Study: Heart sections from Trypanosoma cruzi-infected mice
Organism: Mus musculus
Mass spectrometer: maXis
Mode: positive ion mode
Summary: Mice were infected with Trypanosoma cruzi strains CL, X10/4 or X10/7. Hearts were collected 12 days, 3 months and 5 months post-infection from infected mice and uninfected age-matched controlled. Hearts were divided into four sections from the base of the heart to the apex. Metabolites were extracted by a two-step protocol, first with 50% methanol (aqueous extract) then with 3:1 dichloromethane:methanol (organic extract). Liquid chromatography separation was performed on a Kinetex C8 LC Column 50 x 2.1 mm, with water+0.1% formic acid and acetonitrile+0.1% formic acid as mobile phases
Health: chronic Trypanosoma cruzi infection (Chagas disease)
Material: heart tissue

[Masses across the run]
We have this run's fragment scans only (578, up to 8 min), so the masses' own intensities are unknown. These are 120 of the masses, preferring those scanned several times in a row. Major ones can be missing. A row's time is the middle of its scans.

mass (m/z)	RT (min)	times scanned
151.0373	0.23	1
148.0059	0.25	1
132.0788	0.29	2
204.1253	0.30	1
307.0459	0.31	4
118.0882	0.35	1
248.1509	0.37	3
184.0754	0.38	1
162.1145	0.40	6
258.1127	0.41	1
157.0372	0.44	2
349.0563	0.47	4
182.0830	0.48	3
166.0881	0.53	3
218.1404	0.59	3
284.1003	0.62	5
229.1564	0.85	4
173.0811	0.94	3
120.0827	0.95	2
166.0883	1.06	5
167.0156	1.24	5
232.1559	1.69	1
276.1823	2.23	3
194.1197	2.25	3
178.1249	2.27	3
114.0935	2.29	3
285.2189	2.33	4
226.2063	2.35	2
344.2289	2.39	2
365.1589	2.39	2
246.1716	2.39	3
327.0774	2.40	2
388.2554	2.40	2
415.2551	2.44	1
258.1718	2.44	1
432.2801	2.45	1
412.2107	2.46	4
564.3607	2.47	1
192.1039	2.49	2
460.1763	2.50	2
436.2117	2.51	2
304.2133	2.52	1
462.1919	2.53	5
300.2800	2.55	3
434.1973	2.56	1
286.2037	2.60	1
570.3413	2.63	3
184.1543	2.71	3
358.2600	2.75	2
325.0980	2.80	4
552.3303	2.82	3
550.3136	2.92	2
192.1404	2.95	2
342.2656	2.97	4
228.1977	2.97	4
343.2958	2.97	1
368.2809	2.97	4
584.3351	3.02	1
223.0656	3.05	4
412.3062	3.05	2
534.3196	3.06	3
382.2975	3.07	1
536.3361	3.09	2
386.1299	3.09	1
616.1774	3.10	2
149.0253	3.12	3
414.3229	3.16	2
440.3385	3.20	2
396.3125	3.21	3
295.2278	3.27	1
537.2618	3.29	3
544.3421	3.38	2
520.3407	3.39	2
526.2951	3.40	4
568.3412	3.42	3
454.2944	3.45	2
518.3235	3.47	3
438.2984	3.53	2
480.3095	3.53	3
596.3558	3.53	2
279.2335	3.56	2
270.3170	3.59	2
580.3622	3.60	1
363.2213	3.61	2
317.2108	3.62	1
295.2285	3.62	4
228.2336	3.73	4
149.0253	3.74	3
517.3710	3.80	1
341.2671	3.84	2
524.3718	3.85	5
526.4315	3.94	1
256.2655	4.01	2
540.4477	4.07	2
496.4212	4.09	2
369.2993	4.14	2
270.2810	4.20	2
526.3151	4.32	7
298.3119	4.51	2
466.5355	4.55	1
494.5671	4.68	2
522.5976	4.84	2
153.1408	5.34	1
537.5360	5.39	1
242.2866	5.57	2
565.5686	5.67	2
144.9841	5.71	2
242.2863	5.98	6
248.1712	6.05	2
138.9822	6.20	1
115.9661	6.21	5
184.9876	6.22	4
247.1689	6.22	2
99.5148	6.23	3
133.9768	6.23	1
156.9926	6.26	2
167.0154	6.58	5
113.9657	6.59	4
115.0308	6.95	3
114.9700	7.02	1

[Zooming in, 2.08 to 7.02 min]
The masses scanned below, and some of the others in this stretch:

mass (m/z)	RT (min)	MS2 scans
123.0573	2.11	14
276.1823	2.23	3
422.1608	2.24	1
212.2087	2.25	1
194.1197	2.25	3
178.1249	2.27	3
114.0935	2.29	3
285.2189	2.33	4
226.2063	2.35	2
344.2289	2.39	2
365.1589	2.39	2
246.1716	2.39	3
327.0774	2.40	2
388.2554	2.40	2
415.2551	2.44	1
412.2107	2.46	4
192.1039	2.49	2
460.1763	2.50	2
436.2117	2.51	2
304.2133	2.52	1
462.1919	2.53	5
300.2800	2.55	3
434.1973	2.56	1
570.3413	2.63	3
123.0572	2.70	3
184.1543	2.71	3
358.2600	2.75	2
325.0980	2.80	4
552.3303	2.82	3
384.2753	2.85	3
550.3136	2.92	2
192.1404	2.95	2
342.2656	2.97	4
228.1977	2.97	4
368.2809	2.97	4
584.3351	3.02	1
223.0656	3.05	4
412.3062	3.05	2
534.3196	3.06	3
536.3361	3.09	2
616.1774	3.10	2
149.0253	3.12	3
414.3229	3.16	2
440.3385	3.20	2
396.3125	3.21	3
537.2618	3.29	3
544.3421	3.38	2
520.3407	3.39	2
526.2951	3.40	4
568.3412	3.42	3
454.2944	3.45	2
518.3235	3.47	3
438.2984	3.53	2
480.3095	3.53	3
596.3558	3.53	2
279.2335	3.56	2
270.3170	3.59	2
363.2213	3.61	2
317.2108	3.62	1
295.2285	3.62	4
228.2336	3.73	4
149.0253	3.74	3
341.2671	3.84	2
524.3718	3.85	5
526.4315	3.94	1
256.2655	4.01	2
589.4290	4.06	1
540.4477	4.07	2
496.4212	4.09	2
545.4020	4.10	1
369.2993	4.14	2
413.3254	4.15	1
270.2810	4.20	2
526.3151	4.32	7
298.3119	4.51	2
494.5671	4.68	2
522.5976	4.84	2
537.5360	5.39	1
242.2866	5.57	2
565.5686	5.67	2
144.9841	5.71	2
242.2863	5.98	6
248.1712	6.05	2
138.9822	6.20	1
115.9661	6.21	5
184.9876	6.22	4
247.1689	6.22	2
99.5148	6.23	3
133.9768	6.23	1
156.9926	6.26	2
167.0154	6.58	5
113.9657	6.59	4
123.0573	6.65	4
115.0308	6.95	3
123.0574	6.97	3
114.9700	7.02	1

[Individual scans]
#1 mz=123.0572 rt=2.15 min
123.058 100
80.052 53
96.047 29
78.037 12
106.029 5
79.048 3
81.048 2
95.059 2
Losses from the precursor: HCN to 96.047, HNCO to 80.052. No confident formula. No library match.

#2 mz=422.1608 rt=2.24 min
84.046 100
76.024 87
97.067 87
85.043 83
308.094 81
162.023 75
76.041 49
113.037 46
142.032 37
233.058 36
Tentative composition C16H28N3O8S+. A better scan would help confirm this. Estimated probability 0.72.
Peak assignments:
- m/z 84.046 C4H6NO+
- m/z 97.067 C6H9O+
- m/z 113.037 C9H5+
- m/z 142.032 C6H8NOS+
- m/z 162.023 C5H8NO3S+
- m/z 233.058 C8H13N2O4S+ (C8H15NO4 lost)

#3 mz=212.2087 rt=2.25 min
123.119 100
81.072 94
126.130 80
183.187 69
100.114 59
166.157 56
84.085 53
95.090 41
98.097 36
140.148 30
No confident formula. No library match.

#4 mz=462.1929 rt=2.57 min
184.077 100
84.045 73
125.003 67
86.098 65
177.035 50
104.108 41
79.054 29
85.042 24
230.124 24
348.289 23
Small ions: 104.108 C5H14NO+, 86.098 C5H12N+, 84.045 C4H6NO+. Commonly read as 104.108 (choline), 86.098 (leucine or isoleucine immonium), 84.045 (glutamate or glutamine fragment), though other structures fit. No confident formula. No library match.

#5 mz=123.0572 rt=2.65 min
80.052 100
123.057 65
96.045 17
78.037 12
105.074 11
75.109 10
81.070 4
Losses from the precursor: HNCO to 80.052, CH3NO to 78.037. No confident formula. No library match.

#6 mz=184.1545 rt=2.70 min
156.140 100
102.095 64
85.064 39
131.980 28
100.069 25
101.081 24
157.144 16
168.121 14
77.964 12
Reads as inorganic or metal-containing ion. A better scan would help confirm this. Estimated probability 0.72.

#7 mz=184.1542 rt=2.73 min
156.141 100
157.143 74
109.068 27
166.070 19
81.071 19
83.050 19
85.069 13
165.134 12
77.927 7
Reads as inorganic or metal-containing ion. A better scan would help confirm this. Estimated probability 0.75.

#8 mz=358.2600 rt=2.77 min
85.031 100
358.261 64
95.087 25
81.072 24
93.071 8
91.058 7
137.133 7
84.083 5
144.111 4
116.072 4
Ion formula C19H36NO5+; adduct and structure open. A better scan would help confirm this. Some main peaks are unassigned, so the spectrum may be mixed.

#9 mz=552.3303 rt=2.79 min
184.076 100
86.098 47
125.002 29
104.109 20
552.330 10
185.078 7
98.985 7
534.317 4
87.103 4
Tentatively the lipid PC 18:1;O (C26H50NO9P, [M+H]+). Estimated probability 0.74.
Peak assignments:
- m/z 98.985 H4O4P+
- m/z 184.076 C12H10NO+
- m/z 534.317 C26H49NO8P+ (H2O lost)
- m/z 552.330 C26H51NO9P+ (precursor)

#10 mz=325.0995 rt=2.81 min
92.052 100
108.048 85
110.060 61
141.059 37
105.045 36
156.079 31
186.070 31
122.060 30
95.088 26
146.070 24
C13H17N4O4S+; most likely C13H16N4O4S as [M+H]+. No structure assigned. Estimated probability 0.83. Likely class: Benzene and substituted derivatives. A better scan would help confirm this.
Possible structures for C13H16N4O4S [M+H]+ (probability):
- 0.17 CCOc1ncnc(NS(=O)(=O)c2ccc(N)cc2)c1OC
- 0.83 not listed
Peak assignments:
- m/z 92.052 C3H10NS+
- m/z 105.045 C6H5N2+
- m/z 108.048 C3H10NOS+
- m/z 110.060 C6H8NO+
- m/z 122.060 C7H8NO+
- m/z 146.070 C8H8N3+ (C5H9NO4S lost)
- m/z 186.070 C7H12N3OS+ (C6H5NO3 lost)

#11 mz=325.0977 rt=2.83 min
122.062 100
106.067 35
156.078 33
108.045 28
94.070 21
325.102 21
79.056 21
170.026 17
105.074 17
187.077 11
C13H17N4O4S+; most likely C13H16N4O4S as [M+H]+. No structure assigned. Estimated probability 0.84. Likely class: Benzene and substituted derivatives. A better scan would help confirm this.
Possible structures for C13H16N4O4S [M+H]+ (probability):
- 0.11 CCOc1ncnc(NS(=O)(=O)c2ccc(N)cc2)c1OC
- 0.05 CCOc1cc(NS(=O)(=O)c2ccc(N)cc2)nc(OC)n1 (in silico)
- 0.84 not listed
Peak assignments:
- m/z 79.056 C6H7+
- m/z 105.074 C5H13S+
- m/z 106.067 C7H8N+
- m/z 108.045 C6H6NO+
- m/z 122.062 C7H8NO+

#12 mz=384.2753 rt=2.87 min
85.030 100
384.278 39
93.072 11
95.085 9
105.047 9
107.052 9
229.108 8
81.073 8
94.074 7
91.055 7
Tentative composition C21H38NO5+. Some main peaks are unassigned, so the spectrum may be mixed.

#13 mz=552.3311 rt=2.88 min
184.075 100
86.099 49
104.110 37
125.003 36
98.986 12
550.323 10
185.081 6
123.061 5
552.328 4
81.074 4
Tentatively the lipid PC 18:1;O (C26H50NO9P, [M+H]+). Estimated probability 0.73.
Peak assignments:
- m/z 98.986 H4O4P+

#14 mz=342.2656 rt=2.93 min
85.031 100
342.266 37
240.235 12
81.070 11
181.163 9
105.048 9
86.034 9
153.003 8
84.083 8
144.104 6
Tentative composition C19H36NO4+. Some main peaks are unassigned, so the spectrum may be mixed.

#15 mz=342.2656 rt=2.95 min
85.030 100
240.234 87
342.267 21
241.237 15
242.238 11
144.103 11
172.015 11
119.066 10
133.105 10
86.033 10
Ion formula C19H36NO4+; adduct and structure open. A better scan would help confirm this.

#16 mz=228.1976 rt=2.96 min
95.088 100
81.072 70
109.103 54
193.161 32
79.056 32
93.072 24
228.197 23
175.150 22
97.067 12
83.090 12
Ion formula C13H26NO2+; adduct and structure open. A better scan would help confirm this.

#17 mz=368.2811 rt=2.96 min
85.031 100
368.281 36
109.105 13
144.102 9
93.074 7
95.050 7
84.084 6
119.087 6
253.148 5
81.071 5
Ion formula C21H38NO4+; adduct and structure open. A better scan would help confirm this. Some main peaks are unassigned, so the spectrum may be mixed.

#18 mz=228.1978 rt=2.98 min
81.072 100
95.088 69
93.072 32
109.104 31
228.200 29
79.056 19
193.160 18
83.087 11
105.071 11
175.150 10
Ion formula C13H26NO2+; adduct and structure open. A better scan would help confirm this. Some main peaks are unassigned, so the spectrum may be mixed.

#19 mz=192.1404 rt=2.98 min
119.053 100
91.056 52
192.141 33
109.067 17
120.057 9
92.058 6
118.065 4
Tentative composition C12H18NO+. A better scan would help confirm this. Some main peaks are unassigned, so the spectrum may be mixed.

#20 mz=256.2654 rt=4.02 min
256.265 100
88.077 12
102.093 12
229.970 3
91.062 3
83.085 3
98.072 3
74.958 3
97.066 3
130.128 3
Tentative composition C16H34NO+.

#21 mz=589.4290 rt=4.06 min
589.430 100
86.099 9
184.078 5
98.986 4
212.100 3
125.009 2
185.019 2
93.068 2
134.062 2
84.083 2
Tentative composition C30H62NaO9+. Another ion of the same compound would help confirm this.

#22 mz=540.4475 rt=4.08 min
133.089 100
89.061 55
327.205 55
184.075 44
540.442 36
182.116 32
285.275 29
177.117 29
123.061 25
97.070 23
No confident formula. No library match.

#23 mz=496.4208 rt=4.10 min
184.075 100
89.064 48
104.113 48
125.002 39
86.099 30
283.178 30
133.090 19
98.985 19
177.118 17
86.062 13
No confident formula. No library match.

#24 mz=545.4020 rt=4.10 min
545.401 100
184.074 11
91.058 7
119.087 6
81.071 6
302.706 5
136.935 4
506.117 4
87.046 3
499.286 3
Small ions: 81.071 C6H9+. No confident formula. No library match.

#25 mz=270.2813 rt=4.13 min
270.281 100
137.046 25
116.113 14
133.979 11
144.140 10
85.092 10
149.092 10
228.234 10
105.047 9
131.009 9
Tentative composition C17H36NO+. A better scan would help confirm this.

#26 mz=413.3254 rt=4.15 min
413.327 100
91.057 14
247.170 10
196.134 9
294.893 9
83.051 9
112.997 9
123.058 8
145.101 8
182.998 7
Tentative composition C22H46NaO5+. Another ion of the same compound would help confirm this.

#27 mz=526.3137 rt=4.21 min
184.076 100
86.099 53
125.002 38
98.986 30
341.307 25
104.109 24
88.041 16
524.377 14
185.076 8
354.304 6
Likely the lipid LPS 18:0 (C24H48NO9P, [M+H]+). Estimated probability 0.82.
Peak assignments:
- m/z 88.041 C3H6NO2+
- m/z 125.002 C2H6O4P+
- m/z 184.076 C12H10NO+
- m/z 341.307 C21H41O3+ (C3H8NO6P lost)

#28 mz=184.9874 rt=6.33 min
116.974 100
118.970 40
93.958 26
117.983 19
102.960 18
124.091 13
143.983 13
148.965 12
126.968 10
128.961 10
Reads as inorganic or metal-containing ion. Estimated probability 0.80.

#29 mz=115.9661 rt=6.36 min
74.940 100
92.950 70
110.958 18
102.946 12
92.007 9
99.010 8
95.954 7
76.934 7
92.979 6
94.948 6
Reads as inorganic or metal-containing ion. Estimated probability 0.80.

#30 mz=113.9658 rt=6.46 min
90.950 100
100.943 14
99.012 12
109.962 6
Reads as inorganic or metal-containing ion. A better scan would help confirm this. Estimated probability 0.78.

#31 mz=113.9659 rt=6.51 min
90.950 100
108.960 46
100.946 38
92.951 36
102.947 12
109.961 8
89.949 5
Reads as inorganic or metal-containing ion. A better scan would help confirm this. Estimated probability 0.72.

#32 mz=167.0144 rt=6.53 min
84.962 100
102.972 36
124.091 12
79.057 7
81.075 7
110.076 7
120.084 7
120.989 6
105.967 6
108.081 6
Reads as inorganic or metal-containing ion. Estimated probability 0.80.

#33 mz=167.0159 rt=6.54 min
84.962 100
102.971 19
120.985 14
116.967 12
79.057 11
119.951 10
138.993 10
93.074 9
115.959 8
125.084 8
Reads as inorganic or metal-containing ion. Estimated probability 0.80.

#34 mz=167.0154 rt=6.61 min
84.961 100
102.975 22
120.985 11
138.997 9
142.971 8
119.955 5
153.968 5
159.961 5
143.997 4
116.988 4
Reads as inorganic or metal-containing ion. Estimated probability 0.80.

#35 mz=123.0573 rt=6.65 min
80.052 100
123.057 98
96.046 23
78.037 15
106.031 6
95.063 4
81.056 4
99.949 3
Losses from the precursor: HCN to 96.046, HNCO to 80.052. Small ions: 96.046 C5H6NO+. No confident formula. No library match.

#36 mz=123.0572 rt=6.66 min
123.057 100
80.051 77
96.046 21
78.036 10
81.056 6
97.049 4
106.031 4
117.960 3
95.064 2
Losses from the precursor: HCN to 96.046, HNCO to 80.051, CH3NO to 78.036. Small ions: 96.046 C5H6NO+. No confident formula. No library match.

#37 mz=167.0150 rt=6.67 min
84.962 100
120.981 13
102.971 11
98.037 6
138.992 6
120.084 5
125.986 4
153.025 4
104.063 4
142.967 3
Reads as inorganic or metal-containing ion. Estimated probability 0.80.

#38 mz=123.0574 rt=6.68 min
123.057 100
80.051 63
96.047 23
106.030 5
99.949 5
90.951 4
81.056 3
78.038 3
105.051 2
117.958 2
Losses from the precursor: HCN to 96.047, HNCO to 80.051. No confident formula. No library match.

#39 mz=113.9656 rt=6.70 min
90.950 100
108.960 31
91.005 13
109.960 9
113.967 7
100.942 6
Reads as inorganic or metal-containing ion. A better scan would help confirm this. Estimated probability 0.67.

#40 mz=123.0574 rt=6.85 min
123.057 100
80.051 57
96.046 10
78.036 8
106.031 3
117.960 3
Losses from the precursor: HCN to 96.046, HNCO to 80.051, CH3NO to 78.036. Small ions: 80.051 C5H6N+. No confident formula. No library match.

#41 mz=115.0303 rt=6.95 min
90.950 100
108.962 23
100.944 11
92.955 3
Reads as inorganic or metal-containing ion. Estimated probability 0.80.

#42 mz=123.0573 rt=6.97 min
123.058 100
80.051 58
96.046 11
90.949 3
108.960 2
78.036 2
Losses from the precursor: HCN to 96.046, HNCO to 80.051. Small ions: 96.046 C5H6NO+. No confident formula. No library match.

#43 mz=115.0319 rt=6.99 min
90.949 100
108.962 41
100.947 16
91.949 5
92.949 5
Reads as inorganic or metal-containing ion. Estimated probability 0.80.

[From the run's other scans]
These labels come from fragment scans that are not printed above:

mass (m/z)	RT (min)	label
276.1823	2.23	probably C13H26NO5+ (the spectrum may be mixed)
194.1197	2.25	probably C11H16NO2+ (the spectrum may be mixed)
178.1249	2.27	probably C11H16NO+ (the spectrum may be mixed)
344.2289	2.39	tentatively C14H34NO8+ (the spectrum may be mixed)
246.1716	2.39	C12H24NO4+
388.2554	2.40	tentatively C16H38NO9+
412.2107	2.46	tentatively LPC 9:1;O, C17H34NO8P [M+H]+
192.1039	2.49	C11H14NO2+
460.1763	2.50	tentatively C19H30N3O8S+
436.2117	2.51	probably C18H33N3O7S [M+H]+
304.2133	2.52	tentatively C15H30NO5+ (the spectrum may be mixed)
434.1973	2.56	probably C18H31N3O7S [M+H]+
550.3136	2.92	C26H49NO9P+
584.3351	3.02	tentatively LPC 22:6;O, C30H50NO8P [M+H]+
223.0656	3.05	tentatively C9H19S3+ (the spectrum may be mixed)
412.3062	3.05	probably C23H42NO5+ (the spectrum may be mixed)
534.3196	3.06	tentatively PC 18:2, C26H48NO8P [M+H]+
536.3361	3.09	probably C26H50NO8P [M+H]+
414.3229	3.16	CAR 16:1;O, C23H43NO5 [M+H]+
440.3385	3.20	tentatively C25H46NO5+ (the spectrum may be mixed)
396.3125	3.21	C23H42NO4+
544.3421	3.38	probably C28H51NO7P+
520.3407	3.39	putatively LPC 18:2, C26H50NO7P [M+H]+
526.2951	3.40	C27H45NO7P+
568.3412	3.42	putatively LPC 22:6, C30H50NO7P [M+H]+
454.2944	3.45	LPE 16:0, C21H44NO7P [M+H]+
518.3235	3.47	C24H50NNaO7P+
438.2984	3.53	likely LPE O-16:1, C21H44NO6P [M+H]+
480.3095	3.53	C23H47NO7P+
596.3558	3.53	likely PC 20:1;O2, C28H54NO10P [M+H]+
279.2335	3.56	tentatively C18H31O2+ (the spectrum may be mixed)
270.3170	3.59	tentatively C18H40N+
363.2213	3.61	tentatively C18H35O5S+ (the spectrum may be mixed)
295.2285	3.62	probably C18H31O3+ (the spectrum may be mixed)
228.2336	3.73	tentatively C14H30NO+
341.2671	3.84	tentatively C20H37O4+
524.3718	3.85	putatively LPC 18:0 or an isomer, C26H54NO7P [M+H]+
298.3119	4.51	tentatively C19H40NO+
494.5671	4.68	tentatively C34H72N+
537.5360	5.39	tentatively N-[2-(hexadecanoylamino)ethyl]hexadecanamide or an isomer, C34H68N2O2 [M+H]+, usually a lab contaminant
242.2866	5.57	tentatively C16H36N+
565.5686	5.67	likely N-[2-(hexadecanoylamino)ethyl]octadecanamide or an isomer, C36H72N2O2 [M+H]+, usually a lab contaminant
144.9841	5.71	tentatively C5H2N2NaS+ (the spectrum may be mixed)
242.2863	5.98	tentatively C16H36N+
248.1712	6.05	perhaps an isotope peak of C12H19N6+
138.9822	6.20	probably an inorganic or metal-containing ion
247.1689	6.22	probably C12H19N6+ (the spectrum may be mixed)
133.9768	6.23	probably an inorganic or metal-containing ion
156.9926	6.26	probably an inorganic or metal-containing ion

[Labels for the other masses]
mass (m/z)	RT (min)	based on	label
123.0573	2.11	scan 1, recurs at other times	unknown (perhaps background, or a peak's tail)
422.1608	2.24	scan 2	tentatively C16H28N3O8S+
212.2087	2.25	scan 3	unknown
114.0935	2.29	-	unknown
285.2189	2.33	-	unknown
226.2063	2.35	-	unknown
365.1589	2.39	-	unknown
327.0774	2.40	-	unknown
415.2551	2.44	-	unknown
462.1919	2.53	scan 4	unknown
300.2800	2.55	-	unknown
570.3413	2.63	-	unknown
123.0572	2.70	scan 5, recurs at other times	unknown (perhaps background, or a peak's tail)
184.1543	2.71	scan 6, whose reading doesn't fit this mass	unknown
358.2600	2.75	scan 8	probably C19H36NO5+ (the spectrum may be mixed)
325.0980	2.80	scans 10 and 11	probably C13H16N4O4S [M+H]+
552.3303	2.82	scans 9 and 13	tentatively PC 18:1;O, C26H50NO9P [M+H]+
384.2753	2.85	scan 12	tentatively C21H38NO5+ (the spectrum may be mixed)
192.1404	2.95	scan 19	tentatively C12H18NO+ (the spectrum may be mixed)
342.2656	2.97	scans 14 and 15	tentatively C19H36NO4+ (the spectrum may be mixed)
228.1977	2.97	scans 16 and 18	probably C13H26NO2+
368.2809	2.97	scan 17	probably C21H38NO4+ (the spectrum may be mixed)
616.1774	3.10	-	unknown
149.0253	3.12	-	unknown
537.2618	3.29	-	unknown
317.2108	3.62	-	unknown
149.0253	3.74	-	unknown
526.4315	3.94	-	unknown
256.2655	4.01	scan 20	tentatively C16H34NO+
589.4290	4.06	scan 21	tentatively C30H62NaO9+
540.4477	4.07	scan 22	unknown
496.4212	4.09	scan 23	unknown
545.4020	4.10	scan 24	unknown
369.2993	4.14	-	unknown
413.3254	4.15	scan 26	tentatively C22H46NaO5+
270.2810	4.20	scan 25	tentatively C17H36NO+
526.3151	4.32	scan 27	likely LPS 18:0, C24H48NO9P [M+H]+
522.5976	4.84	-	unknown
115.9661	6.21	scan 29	probably an inorganic or metal-containing ion
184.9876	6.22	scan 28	probably an inorganic or metal-containing ion
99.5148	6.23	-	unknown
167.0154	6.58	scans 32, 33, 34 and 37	probably an inorganic or metal-containing ion
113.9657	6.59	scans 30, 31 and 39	probably an inorganic or metal-containing ion
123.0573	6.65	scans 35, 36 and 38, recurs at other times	unknown (perhaps background, or a peak's tail)
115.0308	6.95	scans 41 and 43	probably an inorganic or metal-containing ion
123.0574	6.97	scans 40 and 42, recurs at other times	unknown (perhaps background, or a peak's tail)
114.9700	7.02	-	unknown